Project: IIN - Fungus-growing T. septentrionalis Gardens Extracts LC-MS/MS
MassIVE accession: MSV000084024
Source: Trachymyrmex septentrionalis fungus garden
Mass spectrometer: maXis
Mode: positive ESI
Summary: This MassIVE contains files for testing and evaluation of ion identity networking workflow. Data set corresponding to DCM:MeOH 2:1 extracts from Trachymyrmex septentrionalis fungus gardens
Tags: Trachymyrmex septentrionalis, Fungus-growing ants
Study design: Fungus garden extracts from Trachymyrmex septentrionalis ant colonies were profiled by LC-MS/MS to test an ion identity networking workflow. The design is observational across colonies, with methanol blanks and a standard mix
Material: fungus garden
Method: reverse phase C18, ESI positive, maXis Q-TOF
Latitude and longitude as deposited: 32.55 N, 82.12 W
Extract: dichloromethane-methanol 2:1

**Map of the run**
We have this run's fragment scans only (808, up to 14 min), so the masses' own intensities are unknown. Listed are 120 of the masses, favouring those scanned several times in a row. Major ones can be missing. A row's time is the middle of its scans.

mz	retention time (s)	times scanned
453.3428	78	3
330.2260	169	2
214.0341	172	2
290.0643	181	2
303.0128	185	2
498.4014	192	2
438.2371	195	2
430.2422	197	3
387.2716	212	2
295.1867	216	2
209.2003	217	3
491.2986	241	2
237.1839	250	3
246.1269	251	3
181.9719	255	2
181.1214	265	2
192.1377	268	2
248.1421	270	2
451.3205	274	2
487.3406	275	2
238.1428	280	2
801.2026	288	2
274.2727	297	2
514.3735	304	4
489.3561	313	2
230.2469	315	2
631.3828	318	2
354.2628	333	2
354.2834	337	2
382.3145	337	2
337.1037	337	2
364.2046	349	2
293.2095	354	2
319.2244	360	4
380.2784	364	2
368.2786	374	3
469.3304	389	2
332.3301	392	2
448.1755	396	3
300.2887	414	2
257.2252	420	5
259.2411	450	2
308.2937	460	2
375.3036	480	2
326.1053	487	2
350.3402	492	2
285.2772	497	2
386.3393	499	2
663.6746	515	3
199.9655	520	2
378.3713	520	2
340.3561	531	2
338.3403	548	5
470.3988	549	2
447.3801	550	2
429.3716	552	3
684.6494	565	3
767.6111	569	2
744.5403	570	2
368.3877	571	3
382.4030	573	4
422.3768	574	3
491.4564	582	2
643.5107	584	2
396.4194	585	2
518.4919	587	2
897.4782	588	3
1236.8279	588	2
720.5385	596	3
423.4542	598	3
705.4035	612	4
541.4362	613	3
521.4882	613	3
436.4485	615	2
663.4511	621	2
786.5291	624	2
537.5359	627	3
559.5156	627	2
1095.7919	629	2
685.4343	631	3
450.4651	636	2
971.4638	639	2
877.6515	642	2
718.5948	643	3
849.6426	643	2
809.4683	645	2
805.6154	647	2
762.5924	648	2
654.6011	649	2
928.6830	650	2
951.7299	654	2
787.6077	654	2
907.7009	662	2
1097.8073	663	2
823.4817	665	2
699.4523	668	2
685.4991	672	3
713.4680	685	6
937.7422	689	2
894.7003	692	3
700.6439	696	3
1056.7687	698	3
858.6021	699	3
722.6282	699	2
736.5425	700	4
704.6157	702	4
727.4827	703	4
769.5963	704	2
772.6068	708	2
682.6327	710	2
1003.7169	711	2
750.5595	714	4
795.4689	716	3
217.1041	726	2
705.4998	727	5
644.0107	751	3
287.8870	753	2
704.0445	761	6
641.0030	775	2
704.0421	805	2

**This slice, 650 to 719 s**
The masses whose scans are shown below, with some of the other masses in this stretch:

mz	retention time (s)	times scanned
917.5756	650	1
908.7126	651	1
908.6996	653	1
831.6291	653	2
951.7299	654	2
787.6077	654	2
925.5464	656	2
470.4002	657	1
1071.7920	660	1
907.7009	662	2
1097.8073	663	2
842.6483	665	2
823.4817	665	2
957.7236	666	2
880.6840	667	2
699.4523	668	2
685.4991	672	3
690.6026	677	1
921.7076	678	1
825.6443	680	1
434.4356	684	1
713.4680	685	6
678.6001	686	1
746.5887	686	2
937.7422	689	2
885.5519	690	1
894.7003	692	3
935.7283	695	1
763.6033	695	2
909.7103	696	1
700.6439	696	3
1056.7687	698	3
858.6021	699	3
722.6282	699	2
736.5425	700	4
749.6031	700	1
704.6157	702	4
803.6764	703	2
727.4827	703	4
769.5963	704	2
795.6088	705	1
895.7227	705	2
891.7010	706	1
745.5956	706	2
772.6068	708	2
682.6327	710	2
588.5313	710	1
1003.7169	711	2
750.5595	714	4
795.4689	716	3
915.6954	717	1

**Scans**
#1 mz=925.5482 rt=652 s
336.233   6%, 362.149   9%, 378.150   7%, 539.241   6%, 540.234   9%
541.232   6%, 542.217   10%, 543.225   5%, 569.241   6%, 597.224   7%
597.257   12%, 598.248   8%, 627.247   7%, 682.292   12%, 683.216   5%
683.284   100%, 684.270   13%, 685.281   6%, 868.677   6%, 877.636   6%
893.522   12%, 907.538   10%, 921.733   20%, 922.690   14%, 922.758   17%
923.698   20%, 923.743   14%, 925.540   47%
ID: Neutral losses: H2O to 907.538, CH4O to 893.522.

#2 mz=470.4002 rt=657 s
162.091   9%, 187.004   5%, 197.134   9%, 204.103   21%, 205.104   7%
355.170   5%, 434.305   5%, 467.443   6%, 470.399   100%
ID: Candidate ion formulas, none certain: C31H52NO2+ 0.61. The first would be C31H51NO2 as [M+H]+.

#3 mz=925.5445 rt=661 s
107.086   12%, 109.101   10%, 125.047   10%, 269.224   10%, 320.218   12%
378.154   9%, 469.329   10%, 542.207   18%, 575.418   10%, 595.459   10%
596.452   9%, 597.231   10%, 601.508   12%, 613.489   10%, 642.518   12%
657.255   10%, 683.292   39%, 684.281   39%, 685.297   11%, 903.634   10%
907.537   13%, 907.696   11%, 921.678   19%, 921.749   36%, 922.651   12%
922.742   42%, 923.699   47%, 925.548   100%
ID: Neutral losses: H2O to 907.537. Small ions: 109.101 C8H13+, 107.086 C8H11+.

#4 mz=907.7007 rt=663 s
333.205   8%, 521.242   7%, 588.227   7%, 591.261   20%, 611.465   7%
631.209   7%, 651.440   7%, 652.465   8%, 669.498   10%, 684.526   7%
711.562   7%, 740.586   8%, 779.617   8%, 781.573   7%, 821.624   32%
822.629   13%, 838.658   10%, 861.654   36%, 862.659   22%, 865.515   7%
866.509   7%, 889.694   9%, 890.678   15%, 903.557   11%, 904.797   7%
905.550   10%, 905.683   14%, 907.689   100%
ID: Neutral losses: NH3 to 890.678, H2O to 889.694, C2H6O to 861.654.

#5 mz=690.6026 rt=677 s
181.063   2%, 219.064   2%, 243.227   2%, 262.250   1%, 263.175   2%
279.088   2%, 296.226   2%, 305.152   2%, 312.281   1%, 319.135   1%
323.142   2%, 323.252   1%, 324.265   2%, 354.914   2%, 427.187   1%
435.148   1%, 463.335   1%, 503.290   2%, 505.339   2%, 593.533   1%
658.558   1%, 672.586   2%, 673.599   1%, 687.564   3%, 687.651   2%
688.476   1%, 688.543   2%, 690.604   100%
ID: Best ion formula, uncertain: C43H80NO5+.

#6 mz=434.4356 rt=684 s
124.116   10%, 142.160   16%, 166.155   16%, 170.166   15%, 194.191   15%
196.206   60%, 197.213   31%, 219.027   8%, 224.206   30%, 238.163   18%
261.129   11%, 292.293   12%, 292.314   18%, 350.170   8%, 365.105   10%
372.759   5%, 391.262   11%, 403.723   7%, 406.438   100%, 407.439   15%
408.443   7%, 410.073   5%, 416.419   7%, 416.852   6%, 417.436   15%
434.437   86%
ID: Small ions: 142.160 C9H20N+. Candidate ion formulas, none certain: C29H56NO+ 0.59. The first would be C29H55NO as [M+H]+.

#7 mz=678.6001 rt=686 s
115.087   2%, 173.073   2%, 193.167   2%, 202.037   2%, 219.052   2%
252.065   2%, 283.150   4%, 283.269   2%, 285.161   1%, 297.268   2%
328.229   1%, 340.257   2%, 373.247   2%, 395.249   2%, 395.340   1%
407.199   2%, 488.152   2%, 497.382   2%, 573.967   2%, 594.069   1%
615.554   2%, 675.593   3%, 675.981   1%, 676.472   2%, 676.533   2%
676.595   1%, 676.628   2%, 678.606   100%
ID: Best ion formula, uncertain: C40H81NNaO5+. Another ion of the same compound would help confirm this.

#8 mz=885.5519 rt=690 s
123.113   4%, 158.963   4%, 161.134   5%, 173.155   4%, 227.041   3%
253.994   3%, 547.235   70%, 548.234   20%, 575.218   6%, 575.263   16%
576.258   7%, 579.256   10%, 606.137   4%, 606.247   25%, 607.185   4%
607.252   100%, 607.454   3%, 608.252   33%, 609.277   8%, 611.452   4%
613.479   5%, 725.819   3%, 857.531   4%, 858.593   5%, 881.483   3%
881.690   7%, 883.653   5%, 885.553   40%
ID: Ion C55H73N4O6+, likely [M+H]+ of C55H72N4O6; structure open. Likely class: Tetrapyrroles and derivatives.

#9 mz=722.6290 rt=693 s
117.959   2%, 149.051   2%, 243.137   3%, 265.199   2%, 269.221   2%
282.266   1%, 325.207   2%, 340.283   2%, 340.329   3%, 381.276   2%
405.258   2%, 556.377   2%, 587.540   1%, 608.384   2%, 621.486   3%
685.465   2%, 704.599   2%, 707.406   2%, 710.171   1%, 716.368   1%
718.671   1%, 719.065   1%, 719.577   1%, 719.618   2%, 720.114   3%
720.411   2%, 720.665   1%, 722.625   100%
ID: Composition C42H85NNaO6+; not identified further. Another ion of the same compound would help confirm this.

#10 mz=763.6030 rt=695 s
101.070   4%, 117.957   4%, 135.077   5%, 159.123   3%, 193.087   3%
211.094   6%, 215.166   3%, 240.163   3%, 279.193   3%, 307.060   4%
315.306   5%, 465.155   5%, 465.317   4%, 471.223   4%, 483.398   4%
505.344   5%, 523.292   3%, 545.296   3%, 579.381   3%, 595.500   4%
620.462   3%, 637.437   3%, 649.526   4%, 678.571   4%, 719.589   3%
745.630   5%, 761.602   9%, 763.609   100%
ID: Small ions: 159.123 C6H15N4O+, 101.070 C4H9N2O+.

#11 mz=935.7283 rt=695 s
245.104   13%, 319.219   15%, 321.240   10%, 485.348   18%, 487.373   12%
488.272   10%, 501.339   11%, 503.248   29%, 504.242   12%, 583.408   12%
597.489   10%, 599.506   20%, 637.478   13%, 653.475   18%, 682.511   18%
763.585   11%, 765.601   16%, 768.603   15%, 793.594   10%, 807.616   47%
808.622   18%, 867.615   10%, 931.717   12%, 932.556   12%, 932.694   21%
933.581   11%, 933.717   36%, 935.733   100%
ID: Best ion formula, uncertain: C57H100NaO8+.

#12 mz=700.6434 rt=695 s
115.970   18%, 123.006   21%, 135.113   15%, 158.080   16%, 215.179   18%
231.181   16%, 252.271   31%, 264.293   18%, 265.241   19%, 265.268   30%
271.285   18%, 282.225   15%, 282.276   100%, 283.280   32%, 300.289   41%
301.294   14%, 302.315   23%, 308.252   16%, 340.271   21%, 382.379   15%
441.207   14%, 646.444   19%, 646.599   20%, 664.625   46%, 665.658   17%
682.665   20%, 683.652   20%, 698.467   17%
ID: Neutral losses: 2 H2O to 664.625. Assigned ions: 664.625 C42H82NO4+, 300.289 C18H38NO2+. Best ion formula, uncertain: C42H86NO6+. Some main peaks are unassigned, so the spectrum may be mixed.

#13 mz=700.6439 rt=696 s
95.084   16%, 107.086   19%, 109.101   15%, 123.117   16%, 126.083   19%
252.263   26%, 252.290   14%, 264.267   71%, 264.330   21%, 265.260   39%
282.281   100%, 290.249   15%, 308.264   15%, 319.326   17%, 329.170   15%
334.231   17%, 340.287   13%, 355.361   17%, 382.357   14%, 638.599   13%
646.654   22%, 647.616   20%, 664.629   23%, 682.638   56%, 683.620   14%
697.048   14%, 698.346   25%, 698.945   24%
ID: Neutral losses: NH3 to 683.620. Assigned ions: 682.638 C42H84NO5+, 664.629 C42H82NO4+, 282.281 C18H36NO+, 264.267 C18H34N+, 123.117 C9H15+, 107.086 C8H11+. Composition C42H86NO6+; not identified further.

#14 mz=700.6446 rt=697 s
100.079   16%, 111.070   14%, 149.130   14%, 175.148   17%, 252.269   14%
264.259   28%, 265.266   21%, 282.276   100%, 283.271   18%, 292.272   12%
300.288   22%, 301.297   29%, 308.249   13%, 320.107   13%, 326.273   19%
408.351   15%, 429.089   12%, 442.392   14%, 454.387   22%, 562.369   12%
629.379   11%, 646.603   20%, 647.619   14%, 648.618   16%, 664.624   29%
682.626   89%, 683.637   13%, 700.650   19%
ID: Neutral losses: 2 H2O to 664.624. Fragment formulas: 664.624 C42H82NO4+, 300.288 C18H38NO2+. Best ion formula, uncertain: C42H86NO6+.

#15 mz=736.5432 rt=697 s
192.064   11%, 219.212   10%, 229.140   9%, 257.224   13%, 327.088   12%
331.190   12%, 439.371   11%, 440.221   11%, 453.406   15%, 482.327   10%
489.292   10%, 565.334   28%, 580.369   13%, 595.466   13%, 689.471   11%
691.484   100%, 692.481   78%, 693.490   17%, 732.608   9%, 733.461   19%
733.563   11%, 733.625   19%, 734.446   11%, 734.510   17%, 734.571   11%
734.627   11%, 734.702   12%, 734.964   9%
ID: Neutral losses: C2H7N to 691.484. Candidate ion formulas, none certain: C39H79NO9P+ 0.11.

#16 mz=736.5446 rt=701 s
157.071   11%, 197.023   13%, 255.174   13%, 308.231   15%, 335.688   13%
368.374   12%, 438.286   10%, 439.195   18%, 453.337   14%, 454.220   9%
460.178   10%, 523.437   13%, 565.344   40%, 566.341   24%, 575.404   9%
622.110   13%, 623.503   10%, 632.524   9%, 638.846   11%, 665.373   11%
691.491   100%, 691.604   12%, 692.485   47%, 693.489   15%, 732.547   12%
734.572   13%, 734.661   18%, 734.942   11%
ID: Neutral losses: C2H7N to 691.491.

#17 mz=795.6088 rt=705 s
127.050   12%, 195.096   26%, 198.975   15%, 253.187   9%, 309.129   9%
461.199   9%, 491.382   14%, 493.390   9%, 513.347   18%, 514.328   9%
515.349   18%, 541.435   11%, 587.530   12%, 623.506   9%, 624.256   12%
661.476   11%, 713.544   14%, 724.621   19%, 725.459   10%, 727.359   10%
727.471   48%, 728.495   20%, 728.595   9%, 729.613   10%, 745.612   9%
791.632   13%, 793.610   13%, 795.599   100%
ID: Not annotated.

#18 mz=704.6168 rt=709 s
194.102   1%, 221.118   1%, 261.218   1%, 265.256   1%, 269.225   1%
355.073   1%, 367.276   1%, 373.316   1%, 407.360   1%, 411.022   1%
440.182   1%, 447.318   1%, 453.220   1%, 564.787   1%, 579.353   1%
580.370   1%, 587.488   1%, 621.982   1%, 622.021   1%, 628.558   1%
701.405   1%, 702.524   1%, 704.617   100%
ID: Best ion formula, uncertain: C42H83NNaO5+. Another ion of the same compound would help confirm this.

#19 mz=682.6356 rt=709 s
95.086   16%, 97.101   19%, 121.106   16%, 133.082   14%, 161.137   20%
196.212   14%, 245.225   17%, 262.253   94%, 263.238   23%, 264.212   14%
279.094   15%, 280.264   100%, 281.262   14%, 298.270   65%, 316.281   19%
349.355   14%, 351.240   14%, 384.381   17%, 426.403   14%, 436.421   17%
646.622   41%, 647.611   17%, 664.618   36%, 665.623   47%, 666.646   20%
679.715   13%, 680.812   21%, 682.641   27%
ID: Fragment formulas: 280.264 C18H34NO+, 262.253 C18H32N+. A weak lead: Cer 42:1;O4, C42H83NO5, [M+H]+.

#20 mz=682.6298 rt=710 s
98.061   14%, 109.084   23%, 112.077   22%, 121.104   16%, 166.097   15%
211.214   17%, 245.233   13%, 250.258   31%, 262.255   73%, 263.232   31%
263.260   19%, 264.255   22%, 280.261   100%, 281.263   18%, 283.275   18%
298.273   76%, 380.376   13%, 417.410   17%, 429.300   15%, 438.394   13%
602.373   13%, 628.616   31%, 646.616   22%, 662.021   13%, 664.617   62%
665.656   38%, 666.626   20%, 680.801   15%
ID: Neutral losses: H2O to 664.617. Peaks explained: 298.273 C18H36NO2+, 280.261 C18H34NO+. Best ion formula, uncertain: C42H84NO5+.

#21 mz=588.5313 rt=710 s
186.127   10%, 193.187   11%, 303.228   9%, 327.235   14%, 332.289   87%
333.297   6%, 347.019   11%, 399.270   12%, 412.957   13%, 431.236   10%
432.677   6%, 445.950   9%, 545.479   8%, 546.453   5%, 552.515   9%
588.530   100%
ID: Best ion formula, uncertain: C36H71NNaO3+. Another ion of the same compound would help confirm this. Some main peaks are unassigned, so the spectrum may be mixed.

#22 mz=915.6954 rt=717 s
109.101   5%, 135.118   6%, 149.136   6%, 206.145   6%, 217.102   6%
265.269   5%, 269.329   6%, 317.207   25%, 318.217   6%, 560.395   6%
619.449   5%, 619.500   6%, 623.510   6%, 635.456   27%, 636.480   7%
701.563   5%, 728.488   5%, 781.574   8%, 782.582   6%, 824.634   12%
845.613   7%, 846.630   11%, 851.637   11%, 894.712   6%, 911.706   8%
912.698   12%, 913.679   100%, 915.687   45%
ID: Neutral losses: C3H9NO2 to 824.634. Small ions: 135.118 C10H15+, 109.101 C8H13+.

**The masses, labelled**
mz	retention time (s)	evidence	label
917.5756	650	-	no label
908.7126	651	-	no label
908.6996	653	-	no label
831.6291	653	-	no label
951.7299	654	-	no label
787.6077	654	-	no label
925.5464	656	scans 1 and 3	no label
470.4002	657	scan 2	no label
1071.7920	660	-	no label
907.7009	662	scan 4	no label
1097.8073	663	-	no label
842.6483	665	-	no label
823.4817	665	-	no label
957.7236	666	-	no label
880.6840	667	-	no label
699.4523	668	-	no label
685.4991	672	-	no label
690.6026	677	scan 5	tentatively C43H80NO5+
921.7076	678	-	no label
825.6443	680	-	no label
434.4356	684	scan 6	no label
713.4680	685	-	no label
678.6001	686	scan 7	tentatively C40H81NNaO5+
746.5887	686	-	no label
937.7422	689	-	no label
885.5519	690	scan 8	probably C55H72N4O6 [M+H]+
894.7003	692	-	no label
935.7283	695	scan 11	tentatively C57H100NaO8+
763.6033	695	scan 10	no label
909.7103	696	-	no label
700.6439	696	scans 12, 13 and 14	tentatively C42H86NO6+ (the spectrum may be mixed)
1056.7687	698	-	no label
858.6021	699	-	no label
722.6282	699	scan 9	probably C42H85NNaO6+
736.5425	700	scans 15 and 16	no label
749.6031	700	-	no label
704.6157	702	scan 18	tentatively C42H83NNaO5+
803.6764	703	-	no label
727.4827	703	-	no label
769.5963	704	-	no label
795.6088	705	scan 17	no label
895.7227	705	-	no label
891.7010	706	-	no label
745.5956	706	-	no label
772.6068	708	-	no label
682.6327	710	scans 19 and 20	tentatively Cer 42:1;O4, C42H83NO5 [M+H]+
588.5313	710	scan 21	tentatively C36H71NNaO3+ (the spectrum may be mixed)
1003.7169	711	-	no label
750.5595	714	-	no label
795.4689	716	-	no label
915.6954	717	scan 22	no label